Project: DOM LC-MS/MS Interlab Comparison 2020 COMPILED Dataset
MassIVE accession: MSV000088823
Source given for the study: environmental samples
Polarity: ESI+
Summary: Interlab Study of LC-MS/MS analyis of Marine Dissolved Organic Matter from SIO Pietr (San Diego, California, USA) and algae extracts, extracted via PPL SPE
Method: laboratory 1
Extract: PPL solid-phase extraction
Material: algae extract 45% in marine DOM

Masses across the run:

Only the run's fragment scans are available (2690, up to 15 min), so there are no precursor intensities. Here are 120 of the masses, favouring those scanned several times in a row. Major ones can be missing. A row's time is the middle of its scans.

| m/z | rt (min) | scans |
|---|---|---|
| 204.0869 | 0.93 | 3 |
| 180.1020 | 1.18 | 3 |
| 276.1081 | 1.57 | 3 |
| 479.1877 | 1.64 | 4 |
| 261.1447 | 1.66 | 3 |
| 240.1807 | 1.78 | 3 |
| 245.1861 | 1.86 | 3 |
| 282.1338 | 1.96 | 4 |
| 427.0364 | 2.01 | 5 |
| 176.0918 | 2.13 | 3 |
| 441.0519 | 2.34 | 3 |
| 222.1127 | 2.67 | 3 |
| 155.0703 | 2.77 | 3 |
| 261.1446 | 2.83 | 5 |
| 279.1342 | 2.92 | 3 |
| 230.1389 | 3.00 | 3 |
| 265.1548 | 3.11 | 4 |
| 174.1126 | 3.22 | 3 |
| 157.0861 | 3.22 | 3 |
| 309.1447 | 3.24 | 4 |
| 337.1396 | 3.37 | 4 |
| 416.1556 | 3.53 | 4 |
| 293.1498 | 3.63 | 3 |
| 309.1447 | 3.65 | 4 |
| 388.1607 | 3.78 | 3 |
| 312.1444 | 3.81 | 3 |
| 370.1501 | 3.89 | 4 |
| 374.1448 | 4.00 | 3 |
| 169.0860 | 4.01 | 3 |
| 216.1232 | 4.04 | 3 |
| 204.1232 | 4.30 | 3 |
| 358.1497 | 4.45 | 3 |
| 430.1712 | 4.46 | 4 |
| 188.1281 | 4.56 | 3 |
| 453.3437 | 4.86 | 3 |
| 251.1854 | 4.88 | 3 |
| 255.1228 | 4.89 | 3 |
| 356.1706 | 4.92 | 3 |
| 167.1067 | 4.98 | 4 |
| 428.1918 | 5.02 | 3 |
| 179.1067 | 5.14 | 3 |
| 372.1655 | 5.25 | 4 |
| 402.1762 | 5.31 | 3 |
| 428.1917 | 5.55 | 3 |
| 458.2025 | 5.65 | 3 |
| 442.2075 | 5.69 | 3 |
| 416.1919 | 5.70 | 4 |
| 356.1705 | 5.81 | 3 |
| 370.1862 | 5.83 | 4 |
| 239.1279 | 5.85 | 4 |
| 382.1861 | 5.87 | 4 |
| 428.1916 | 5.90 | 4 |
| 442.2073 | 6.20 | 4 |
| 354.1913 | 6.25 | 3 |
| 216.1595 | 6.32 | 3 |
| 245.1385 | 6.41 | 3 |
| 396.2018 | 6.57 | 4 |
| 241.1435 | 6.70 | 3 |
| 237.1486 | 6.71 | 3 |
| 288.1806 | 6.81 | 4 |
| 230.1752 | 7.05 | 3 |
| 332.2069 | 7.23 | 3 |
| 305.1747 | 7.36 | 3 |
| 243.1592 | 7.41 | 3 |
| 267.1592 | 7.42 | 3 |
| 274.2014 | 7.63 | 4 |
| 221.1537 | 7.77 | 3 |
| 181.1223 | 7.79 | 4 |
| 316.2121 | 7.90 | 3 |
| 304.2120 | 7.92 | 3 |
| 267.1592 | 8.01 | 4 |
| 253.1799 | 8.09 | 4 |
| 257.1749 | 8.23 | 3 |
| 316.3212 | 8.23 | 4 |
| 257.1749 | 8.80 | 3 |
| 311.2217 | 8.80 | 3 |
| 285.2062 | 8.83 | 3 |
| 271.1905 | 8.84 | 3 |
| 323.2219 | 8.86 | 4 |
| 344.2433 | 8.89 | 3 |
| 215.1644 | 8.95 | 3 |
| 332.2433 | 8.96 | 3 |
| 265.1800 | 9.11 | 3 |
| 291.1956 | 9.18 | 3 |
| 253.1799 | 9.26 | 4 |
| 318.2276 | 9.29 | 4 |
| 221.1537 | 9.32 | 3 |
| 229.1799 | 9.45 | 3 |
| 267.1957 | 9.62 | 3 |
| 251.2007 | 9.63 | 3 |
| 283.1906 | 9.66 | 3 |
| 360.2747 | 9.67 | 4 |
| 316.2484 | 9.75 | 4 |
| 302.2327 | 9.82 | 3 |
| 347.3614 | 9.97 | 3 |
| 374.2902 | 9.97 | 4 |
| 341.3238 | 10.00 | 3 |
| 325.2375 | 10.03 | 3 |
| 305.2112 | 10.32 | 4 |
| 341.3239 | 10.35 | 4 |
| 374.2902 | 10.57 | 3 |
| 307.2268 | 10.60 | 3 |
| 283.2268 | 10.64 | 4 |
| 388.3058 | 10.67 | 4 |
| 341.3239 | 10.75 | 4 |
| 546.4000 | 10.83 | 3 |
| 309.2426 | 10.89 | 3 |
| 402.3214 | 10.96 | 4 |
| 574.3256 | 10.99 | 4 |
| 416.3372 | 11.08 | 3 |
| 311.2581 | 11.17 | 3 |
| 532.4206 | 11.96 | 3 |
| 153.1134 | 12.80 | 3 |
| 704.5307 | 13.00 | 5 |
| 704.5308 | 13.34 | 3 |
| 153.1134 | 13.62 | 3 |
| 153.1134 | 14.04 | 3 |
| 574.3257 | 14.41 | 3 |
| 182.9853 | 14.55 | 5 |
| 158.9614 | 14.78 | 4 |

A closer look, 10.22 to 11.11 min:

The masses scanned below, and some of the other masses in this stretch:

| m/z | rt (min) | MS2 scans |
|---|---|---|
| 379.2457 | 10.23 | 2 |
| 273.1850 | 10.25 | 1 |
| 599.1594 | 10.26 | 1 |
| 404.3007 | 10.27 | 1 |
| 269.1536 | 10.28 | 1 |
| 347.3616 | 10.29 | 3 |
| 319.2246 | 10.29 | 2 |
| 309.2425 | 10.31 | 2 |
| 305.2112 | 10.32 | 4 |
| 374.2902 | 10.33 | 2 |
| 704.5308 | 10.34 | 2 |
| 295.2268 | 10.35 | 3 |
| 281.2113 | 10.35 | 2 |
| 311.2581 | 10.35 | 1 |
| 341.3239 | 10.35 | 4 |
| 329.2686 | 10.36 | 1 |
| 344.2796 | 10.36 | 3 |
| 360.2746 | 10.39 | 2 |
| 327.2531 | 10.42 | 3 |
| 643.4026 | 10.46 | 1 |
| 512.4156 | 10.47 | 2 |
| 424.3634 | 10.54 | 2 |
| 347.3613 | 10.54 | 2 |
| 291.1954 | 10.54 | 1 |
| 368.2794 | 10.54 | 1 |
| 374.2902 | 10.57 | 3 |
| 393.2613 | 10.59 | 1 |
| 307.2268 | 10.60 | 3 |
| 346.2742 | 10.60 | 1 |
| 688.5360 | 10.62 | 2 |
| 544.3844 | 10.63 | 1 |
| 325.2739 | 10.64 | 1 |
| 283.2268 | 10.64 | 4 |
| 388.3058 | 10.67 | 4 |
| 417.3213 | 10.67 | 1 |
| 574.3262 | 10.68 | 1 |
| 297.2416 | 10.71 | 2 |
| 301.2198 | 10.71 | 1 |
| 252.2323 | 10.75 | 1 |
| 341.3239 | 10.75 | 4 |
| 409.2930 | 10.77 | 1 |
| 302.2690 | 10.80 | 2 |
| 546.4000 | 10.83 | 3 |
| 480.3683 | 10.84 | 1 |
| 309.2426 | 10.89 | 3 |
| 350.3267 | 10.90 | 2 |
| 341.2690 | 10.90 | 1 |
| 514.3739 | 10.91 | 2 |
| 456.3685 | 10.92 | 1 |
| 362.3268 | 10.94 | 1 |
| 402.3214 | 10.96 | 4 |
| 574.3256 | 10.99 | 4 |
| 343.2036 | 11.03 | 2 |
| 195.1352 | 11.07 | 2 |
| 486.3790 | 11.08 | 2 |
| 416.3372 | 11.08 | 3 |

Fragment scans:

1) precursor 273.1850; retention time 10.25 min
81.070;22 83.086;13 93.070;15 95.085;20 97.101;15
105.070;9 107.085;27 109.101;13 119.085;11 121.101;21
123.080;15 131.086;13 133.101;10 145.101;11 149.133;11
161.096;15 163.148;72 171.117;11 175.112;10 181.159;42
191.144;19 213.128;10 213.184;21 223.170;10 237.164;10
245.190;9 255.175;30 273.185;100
The ion is C18H25O2+. Confidence 1.00.
Peak assignments: 273.185 C18H25O2+ (precursor); 255.175 C18H23O+ loss of H2O; 245.190 C17H25O+ loss of CO; 237.164 C18H21+ loss of 2 H2O; 223.170 C14H23O2+ loss of C4H2; 213.128 C15H17O+ loss of C3H8O; 191.144 C13H19O+ loss of C5H6O; 181.159 C12H21O+ loss of C6H4O; 175.112 C12H15O+ loss of C6H10O; 171.117 C13H15+ loss of C5H10O2; 163.148 C12H19+ loss of C6H6O2; 161.096 C11H13O+ loss of C7H12O; 149.133 C11H17+ loss of C7H8O2; 145.101 C11H13+ loss of C7H12O2; 133.101 C10H13+ loss of C8H12O2; 131.086 C10H11+ loss of C8H14O2; 123.080 C8H11O+ loss of C10H14O; 119.085 C9H11+ loss of C9H14O2; 109.101 C8H13+ loss of C10H12O2; 107.085 C8H11+ loss of C10H14O2; 105.070 C8H9+ loss of C10H16O2; 97.101 C7H13+ loss of C11H12O2; 95.085 C7H11+ loss of C11H14O2; 93.070 C7H9+ loss of C11H16O2; 83.086 C6H11+ loss of C12H14O2; 81.070 C6H9+ loss of C12H16O2

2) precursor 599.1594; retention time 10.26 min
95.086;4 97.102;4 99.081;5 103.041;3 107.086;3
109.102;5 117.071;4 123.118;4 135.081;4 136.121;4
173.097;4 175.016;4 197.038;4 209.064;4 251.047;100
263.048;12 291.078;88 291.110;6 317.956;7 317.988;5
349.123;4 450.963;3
Likely formula C30H32O9P2 ([M+H]+, ion C30H33O9P2+). Confidence 0.96. Likely class: Organic phosphoric acids and derivatives.
Peak assignments: 349.123 C25H17O2+; 291.078 C15H16O4P+; 263.048 C13H12O4P+; 251.047 C12H12O4P+; 175.016 C6H8O4P+; 123.118 C9H15+; 109.102 C8H13+; 99.081 C6H11O+; 95.086 C7H11+
Chance of each structure for C30H32O9P2 [M+H]+: CC(COP(=O)(Oc1ccccc1)Oc1ccccc1)OC(C)COP(=O)(Oc1ccccc1)Oc1ccccc1, p=0.11; O=P(OCCCOCCCOP(=O)(Oc1ccccc1)Oc1ccccc1)(Oc1ccccc1)Oc1ccccc1 (in silico), p=0.06; CC(COCC(C)OP(=O)(Oc1ccccc1)Oc1ccccc1)OP(=O)(Oc1ccccc1)Oc1ccccc1 (in silico), p=0.04; other, p=0.79

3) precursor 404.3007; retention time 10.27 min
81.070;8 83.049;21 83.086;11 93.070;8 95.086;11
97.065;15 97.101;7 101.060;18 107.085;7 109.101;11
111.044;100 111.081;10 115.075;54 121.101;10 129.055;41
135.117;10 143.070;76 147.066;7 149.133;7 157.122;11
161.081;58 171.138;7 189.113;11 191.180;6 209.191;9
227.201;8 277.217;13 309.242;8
Likely formula C21H38O6 ([M+NH4]+, ion C21H42NO6+). Confidence 1.00. Likely class: Fatty Acyls.
Peak assignments: 309.242 C19H33O3+; 277.217 C18H29O2+; 227.201 C14H27O2+ loss of C7H15NO4; 209.191 C14H25O+ loss of C7H17NO5; 191.180 C14H23+; 189.113 C9H17O4+; 171.138 C10H19O2+; 161.081 C7H13O4+; 157.122 C9H17O2+; 149.133 C11H17+; 147.066 C6H11O4+; 143.070 C7H11O3+; 135.117 C10H15+; 129.055 C6H9O3+; 115.075 C6H11O2+; 111.081 C7H11O+; 111.044 C6H7O2+; 109.101 C8H13+; 107.085 C8H11+; 101.060 C5H9O2+; 97.101 C7H13+; 97.065 C6H9O+; 95.086 C7H11+; 93.070 C7H9+; 83.086 C6H11+; 83.049 C5H7O+; 81.070 C6H9+

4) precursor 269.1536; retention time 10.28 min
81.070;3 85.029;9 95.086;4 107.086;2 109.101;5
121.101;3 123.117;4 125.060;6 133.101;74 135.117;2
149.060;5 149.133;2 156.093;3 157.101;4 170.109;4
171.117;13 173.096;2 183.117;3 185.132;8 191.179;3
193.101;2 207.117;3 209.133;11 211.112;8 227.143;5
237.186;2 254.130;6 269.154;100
The ion is C18H21O2+. Confidence 1.00.
Peak assignments: 269.154 C18H21O2+ (precursor); 227.143 C16H19O+ loss of C2H2O; 211.112 C15H15O+ loss of C3H6O; 209.133 C16H17+ loss of C2H4O2; 185.132 C14H17+ loss of C4H4O2; 171.117 C13H15+ loss of C5H6O2; 157.101 C12H13+ loss of C6H8O2; 149.060 C9H9O2+ loss of C9H12; 133.101 C10H13+ loss of C8H8O2; 125.060 C7H9O2+ loss of C11H12; 123.117 C9H15+ loss of C9H6O2; 109.101 C8H13+ loss of C10H8O2; 95.086 C7H11+ loss of C11H10O2; 85.029 C4H5O2+ loss of C14H16

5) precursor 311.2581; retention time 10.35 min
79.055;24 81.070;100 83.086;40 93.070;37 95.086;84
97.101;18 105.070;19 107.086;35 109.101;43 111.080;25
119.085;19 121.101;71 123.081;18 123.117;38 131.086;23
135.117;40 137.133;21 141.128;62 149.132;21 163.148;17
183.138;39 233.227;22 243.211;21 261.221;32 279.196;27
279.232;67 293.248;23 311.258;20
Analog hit: 8-hydroxy-8-(3-octyloxiran-2-yl)octanoic acid | CCCCCCCCC1OC1C(O)CCCCCCC(=O)O | [M+H-H2O]+ | delta +14.0157 | +CH2. Ion formula C19H35O3+. The formula is firmer than the structure.
Peak assignments: 311.258 C19H35O3+ (precursor); 293.248 C19H33O2+ loss of H2O; 279.232 C18H31O2+ loss of CH4O; 261.221 C18H29O+; 243.211 C18H27+; 233.227 C17H29+ loss of C2H6O3; 183.138 C11H19O2+ loss of C8H16O; 163.148 C12H19+ loss of C7H16O3; 149.132 C11H17+ loss of C8H18O3; 141.128 C9H17O+ loss of C10H18O2; 137.133 C10H17+ loss of C9H18O3; 135.117 C10H15+ loss of C9H20O3; 131.086 C10H11+; 123.117 C9H15+ loss of C10H20O3; 123.081 C8H11O+ loss of C11H24O2; 119.085 C9H11+; 111.080 C7H11O+; 109.101 C8H13+; 107.086 C8H11+; 105.070 C8H9+; 97.101 C7H13+; 95.086 C7H11+; 93.070 C7H9+; 83.086 C6H11+; 81.070 C6H9+; 79.055 C6H7+

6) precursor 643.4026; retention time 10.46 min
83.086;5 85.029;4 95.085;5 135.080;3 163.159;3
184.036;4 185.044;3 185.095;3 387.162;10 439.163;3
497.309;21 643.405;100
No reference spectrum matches. No confident formula. Low-mass fragments fit 95.085 C7H11+, 85.029 C4H5O2+, 83.086 C6H11+.

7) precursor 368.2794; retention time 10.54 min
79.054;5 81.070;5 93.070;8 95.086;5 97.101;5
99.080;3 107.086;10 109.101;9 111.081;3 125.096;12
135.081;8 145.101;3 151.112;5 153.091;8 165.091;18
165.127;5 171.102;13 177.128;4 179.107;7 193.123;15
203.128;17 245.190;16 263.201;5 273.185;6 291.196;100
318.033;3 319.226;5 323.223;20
The ion is C21H38NO4+. Confidence 0.98.
Peak assignments: 323.223 C19H31O4+ loss of C2H7N; 319.226 C20H31O3+; 291.196 C18H27O3+; 273.185 C18H25O2+; 263.201 C17H27O2+ loss of C4H11NO2; 203.128 C10H19O4+ loss of C11H19N; 193.123 C12H17O2+ loss of C9H21NO2; 179.107 C11H15O2+ loss of C10H23NO2; 177.128 C12H17O+ loss of C9H21NO3; 171.102 C9H15O3+ loss of C12H23NO; 165.127 C11H17O+; 165.091 C10H13O2+; 153.091 C9H13O2+; 151.112 C10H15O+; 135.081 C9H11O+; 125.096 C8H13O+; 109.101 C8H13+; 107.086 C8H11+; 97.101 C7H13+; 95.086 C7H11+; 93.070 C7H9+; 81.070 C6H9+; 79.054 C6H7+

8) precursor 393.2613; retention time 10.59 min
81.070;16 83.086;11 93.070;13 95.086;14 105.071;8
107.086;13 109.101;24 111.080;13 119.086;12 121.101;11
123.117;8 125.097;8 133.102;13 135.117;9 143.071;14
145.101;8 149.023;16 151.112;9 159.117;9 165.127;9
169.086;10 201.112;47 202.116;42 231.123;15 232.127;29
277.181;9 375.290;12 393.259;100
The ion is C21H38NaO5+. This ion alone may not settle the call. Confidence 0.92.
Peak assignments: 393.259 C21H38NaO5+ (precursor); 231.123 C11H19O5+ loss of C10H19Na; 201.112 C10H17O4+ loss of C11H21NaO; 169.086 C9H13O3+; 165.127 C11H17O+; 159.117 C12H15+; 151.112 C10H15O+; 145.101 C11H13+; 143.071 C7H11O3+; 135.117 C10H15+; 133.102 C10H13+; 125.097 C8H13O+; 123.117 C9H15+; 119.086 C9H11+; 111.080 C7H11O+; 109.101 C8H13+; 107.086 C8H11+; 105.071 C8H9+; 95.086 C7H11+; 93.070 C7H9+; 83.086 C6H11+; 81.070 C6H9+

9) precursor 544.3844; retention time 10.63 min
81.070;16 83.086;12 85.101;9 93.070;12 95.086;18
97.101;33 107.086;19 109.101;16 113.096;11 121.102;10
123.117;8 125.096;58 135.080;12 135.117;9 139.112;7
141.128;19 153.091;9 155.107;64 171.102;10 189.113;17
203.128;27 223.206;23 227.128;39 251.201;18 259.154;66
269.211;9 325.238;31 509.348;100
Likely formula C29H50O8 ([M+NH4]+, ion C29H54NO8+). Confidence 0.98.
Peak assignments: 509.348 C29H49O7+ loss of H2O + NH3; 325.238 C19H33O4+; 269.211 C16H29O3+; 259.154 C13H23O5+; 251.201 C16H27O2+; 227.128 C12H19O4+; 223.206 C15H27O+; 203.128 C10H19O4+; 189.113 C9H17O4+; 171.102 C9H15O3+; 155.107 C9H15O2+; 153.091 C9H13O2+; 141.128 C9H17O+; 139.112 C9H15O+; 135.117 C10H15+; 135.080 C9H11O+; 125.096 C8H13O+; 123.117 C9H15+; 113.096 C7H13O+; 109.101 C8H13+; 107.086 C8H11+; 97.101 C7H13+; 95.086 C7H11+; 93.070 C7H9+; 85.101 C6H13+; 83.086 C6H11+; 81.070 C6H9+

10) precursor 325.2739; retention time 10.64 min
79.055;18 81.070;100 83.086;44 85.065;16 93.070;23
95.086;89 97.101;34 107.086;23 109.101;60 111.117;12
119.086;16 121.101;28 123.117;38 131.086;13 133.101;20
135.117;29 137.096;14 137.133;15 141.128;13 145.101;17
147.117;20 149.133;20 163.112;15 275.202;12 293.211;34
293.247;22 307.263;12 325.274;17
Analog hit: FA 20:3 | [M+H]+ | delta +18.0106 | +H2O. Ion formula C20H37O3+. Reads as water added: a hydrated form, or a less dehydrated ion of the same compound. The formula is firmer than the structure.
Peak assignments: 325.274 C20H37O3+ (precursor); 307.263 C20H35O2+ loss of H2O; 163.112 C11H15O+; 149.133 C11H17+ loss of C9H20O3; 147.117 C11H15+; 145.101 C11H13+; 141.128 C9H17O+ loss of C11H20O2; 137.133 C10H17+ loss of C10H20O3; 137.096 C9H13O+ loss of C11H24O2; 135.117 C10H15+ loss of C10H22O3; 133.101 C10H13+; 131.086 C10H11+; 123.117 C9H15+; 119.086 C9H11+; 111.117 C8H15+; 109.101 C8H13+; 107.086 C8H11+; 97.101 C7H13+; 95.086 C7H11+; 93.070 C7H9+; 85.065 C5H9O+; 83.086 C6H11+; 81.070 C6H9+; 79.055 C6H7+

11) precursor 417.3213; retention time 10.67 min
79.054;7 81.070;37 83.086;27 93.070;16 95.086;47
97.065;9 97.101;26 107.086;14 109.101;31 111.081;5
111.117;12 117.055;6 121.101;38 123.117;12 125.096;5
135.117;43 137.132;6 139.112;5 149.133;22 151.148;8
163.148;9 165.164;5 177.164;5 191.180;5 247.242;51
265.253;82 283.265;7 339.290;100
Likely formula C23H44O6 ([M+H]+, ion C23H45O6+). Confidence 0.98.
Peak assignments: 339.290 C21H39O3+ loss of C2H6O3; 265.253 C18H33O+ loss of C5H12O5; 191.180 C14H23+; 177.164 C13H21+; 165.164 C12H21+; 163.148 C12H19+; 151.148 C11H19+; 149.133 C11H17+; 139.112 C9H15O+; 137.132 C10H17+; 135.117 C10H15+; 125.096 C8H13O+; 123.117 C9H15+; 117.055 C5H9O3+; 111.117 C8H15+; 111.081 C7H11O+; 109.101 C8H13+; 107.086 C8H11+; 97.101 C7H13+; 97.065 C6H9O+; 95.086 C7H11+; 93.070 C7H9+; 83.086 C6H11+; 81.070 C6H9+; 79.054 C6H7+

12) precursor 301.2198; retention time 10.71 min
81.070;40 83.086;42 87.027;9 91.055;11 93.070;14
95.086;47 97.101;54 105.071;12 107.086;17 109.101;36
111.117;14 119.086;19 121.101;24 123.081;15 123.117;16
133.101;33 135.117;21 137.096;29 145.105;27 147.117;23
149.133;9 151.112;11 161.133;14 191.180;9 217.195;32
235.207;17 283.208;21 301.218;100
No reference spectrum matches. Formula candidates: C17H33O2S+ 0.93. Under C17H33O2S+: fragment formulas: 283.208 C17H31OS+, 235.207 C16H27O+, 217.195 C16H25+, 191.180 C14H23+, 161.133 C12H17+, 151.112 C10H15O+, 149.133 C11H17+, 147.117 C11H15+, 145.105 C8H17S+, 137.096 C9H13O+, 135.117 C10H15+, 133.101 C10H13+, 123.117 C9H15+, 123.081 C8H11O+, 119.086 C9H11+, 111.117 C8H15+, 109.101 C8H13+, 107.086 C8H11+, 105.071 C8H9+, 97.101 C7H13+, 95.086 C7H11+, 93.070 C7H9+, 91.055 C7H7+, 87.027 C4H7S+, 83.086 C6H11+, 81.070 C6H9+. Mass differences fit H2O to 283.208.

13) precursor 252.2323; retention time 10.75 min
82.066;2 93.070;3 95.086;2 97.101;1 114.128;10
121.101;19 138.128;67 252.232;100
The ion is C16H30NO+. Confidence 0.99.
Peak assignments: 252.232 C16H30NO+ (precursor); 138.128 C9H16N+ loss of C7H14O; 114.128 C7H16N+ loss of C9H14O; 93.070 C7H9+ loss of C9H21NO

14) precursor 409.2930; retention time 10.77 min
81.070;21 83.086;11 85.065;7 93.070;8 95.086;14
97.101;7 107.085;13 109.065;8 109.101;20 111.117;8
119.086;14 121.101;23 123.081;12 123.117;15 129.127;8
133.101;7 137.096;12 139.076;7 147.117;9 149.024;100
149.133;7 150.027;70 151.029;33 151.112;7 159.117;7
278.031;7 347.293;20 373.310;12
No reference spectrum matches. No confident formula. Low-mass fragments fit 159.117 C12H15+, 151.112 C10H15O+, 149.133 C11H17+, 147.117 C11H15+, 139.076 C8H11O2+, 137.096 C9H13O+, 133.101 C10H13+, 129.127 C8H17O+, 123.117 C9H15+, 123.081 C8H11O+, 119.086 C9H11+, 111.117 C8H15+, 109.101 C8H13+, 109.065 C7H9O+, 107.085 C8H11+, 97.101 C7H13+, 95.086 C7H11+, 93.070 C7H9+, 85.065 C5H9O+, 83.086 C6H11+, 81.070 C6H9+.

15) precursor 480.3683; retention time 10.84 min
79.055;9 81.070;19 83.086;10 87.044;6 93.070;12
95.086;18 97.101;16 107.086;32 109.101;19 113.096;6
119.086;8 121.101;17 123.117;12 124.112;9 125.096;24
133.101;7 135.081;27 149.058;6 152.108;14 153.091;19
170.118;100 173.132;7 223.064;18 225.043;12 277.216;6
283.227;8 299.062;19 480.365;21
The ion is C28H50NO5+. Confidence 0.93.
Peak assignments: 480.365 C28H50NO5+ (precursor); 283.227 C17H31O3+ loss of C11H19NO2; 277.216 C18H29O2+; 173.132 C13H17+; 170.118 C9H16NO2+; 153.091 C9H13O2+; 152.108 C9H14NO+; 135.081 C9H11O+; 133.101 C10H13+; 125.096 C8H13O+; 124.112 C8H14N+; 123.117 C9H15+; 119.086 C9H11+; 113.096 C7H13O+; 109.101 C8H13+; 107.086 C8H11+; 97.101 C7H13+; 95.086 C7H11+; 93.070 C7H9+; 87.044 C4H7O2+; 83.086 C6H11+; 81.070 C6H9+; 79.055 C6H7+

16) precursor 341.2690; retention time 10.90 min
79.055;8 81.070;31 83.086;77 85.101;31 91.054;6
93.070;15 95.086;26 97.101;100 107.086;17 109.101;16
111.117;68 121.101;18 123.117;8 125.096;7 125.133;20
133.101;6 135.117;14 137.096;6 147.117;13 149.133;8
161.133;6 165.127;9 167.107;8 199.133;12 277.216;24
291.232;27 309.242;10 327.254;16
The ion is C20H37O4+. Confidence 1.00.
Peak assignments: 309.242 C19H33O3+ loss of CH4O; 291.232 C19H31O2+; 277.216 C18H29O2+; 199.133 C11H19O3+ loss of C9H18O; 167.107 C10H15O2+ loss of C10H22O2; 165.127 C11H17O+ loss of C9H20O3; 161.133 C12H17+; 149.133 C11H17+ loss of C9H20O4; 147.117 C11H15+; 137.096 C9H13O+; 135.117 C10H15+; 133.101 C10H13+; 125.133 C9H17+; 125.096 C8H13O+; 123.117 C9H15+; 111.117 C8H15+; 109.101 C8H13+; 107.086 C8H11+; 97.101 C7H13+; 95.086 C7H11+; 93.070 C7H9+; 91.054 C7H7+; 85.101 C6H13+; 83.086 C6H11+; 81.070 C6H9+; 79.055 C6H7+

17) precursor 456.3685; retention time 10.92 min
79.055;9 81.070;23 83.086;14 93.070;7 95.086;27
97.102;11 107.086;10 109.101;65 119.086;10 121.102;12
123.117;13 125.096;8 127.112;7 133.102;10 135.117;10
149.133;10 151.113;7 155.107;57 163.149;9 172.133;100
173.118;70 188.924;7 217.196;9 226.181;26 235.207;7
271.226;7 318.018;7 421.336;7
Best ion formula, uncertain: C26H50NO5+. Confidence 0.87.
Peak assignments: 226.181 C13H24NO2+; 217.196 C16H25+; 173.118 C9H17O3+; 172.133 C9H18NO2+; 163.149 C12H19+; 155.107 C9H15O2+; 151.113 C10H15O+; 149.133 C11H17+; 135.117 C10H15+; 133.102 C10H13+; 127.112 C8H15O+; 125.096 C8H13O+; 123.117 C9H15+; 119.086 C9H11+; 109.101 C8H13+; 107.086 C8H11+; 97.102 C7H13+; 95.086 C7H11+; 93.070 C7H9+; 83.086 C6H11+; 81.070 C6H9+; 79.055 C6H7+

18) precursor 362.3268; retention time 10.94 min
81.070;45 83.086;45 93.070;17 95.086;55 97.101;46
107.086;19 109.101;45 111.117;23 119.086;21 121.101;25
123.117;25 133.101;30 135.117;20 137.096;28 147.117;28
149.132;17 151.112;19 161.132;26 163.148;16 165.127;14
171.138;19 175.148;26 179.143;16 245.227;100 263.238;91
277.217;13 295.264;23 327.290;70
Likely formula C20H40O4 ([M+NH4]+, ion C20H44NO4+). Confidence 0.98. Likely class: Fatty Acyls.
Peak assignments: 327.290 C20H39O3+ loss of H2O + NH3; 295.264 C19H35O2+; 263.238 C18H31O+; 245.227 C18H29+; 179.143 C12H19O+; 175.148 C13H19+; 171.138 C10H19O2+; 165.127 C11H17O+; 163.148 C12H19+; 161.132 C12H17+; 151.112 C10H15O+; 149.132 C11H17+; 147.117 C11H15+; 137.096 C9H13O+; 135.117 C10H15+; 133.101 C10H13+; 123.117 C9H15+; 119.086 C9H11+; 111.117 C8H15+; 109.101 C8H13+; 107.086 C8H11+; 97.101 C7H13+; 95.086 C7H11+; 93.070 C7H9+; 83.086 C6H11+; 81.070 C6H9+

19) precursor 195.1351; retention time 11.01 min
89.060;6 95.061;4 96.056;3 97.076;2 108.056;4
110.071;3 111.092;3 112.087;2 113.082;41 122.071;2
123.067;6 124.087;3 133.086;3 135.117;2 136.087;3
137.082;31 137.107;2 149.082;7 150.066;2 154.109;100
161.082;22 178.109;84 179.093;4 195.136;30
The ion is C8H15N6+. Confidence 0.99.
Peak assignments: 195.136 C8H15N6+ (precursor); 178.109 C8H12N5+ loss of NH3; 154.109 C6H12N5+ loss of C2H3N; 149.082 C7H9N4+ loss of CH6N2; 137.082 C6H9N4+ loss of C2H6N2; 123.067 C5H7N4+ loss of C3H8N2; 113.082 C4H9N4+ loss of C4H6N2; 95.061 C5H7N2+ loss of C3H8N4

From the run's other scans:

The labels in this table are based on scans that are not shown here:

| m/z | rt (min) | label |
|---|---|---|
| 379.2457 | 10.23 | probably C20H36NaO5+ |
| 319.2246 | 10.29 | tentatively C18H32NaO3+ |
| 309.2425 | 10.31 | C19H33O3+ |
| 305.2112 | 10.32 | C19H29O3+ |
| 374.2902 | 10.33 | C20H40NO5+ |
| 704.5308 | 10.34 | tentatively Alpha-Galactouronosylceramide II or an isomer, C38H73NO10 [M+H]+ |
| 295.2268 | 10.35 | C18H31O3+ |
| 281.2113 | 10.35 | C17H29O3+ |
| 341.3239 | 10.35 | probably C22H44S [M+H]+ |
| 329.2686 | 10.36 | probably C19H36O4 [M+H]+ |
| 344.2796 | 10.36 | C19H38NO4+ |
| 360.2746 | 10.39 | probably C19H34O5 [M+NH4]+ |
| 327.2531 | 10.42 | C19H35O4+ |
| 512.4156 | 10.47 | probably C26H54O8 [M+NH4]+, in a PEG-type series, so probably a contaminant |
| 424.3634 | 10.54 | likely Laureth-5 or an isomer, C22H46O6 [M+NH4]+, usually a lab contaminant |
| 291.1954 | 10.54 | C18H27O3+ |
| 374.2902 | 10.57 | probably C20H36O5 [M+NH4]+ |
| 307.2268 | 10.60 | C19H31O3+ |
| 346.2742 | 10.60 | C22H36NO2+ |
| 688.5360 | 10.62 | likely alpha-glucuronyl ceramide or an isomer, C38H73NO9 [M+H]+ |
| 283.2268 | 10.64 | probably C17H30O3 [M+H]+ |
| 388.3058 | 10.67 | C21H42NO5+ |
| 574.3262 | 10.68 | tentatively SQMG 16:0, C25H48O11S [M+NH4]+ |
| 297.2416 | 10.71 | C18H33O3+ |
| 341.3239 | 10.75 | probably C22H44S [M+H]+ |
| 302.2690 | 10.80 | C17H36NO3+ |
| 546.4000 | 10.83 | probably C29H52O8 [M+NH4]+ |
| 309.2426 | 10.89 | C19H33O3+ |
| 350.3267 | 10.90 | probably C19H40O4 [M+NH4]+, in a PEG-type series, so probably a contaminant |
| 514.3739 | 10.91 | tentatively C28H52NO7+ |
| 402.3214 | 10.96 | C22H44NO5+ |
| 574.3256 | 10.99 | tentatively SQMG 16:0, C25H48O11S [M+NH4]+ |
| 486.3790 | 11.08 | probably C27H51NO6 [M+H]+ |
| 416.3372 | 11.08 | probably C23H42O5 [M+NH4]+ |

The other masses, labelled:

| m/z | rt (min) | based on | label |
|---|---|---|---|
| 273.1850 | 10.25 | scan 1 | C18H25O2+ |
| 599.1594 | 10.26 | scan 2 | probably C30H32O9P2 [M+H]+ |
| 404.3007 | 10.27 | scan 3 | probably C21H38O6 [M+NH4]+ |
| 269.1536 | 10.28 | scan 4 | C18H21O2+ |
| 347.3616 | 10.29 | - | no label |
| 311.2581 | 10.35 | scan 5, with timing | probably [M+H-H2O]+ of the molecule that gives 329.2686 (C19H36O4) |
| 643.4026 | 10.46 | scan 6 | no label |
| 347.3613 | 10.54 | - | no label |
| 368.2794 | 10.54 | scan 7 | C21H38NO4+ |
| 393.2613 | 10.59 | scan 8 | probably C21H38NaO5+ |
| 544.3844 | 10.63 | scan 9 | probably C29H50O8 [M+NH4]+ |
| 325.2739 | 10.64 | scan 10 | C20H37O3+ |
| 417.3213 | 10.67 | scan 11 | probably C23H44O6 [M+H]+ |
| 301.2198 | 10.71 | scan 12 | no label |
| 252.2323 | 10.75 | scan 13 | C16H30NO+ |
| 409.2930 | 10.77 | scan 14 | no label |
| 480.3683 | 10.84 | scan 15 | C28H50NO5+ |
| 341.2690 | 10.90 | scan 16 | C20H37O4+ |
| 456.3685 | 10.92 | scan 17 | tentatively C26H50NO5+ |
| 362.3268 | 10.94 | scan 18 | probably C20H40O4 [M+NH4]+ |
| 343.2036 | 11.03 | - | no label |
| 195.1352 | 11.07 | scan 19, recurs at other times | C8H15N6+ (perhaps background, or a peak's tail) |

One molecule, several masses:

- At 10.36 min, 2 masses probably come from one molecule, C19H36O4: 329.2686 [M+H]+ and 311.2581 [M+H-H2O]+.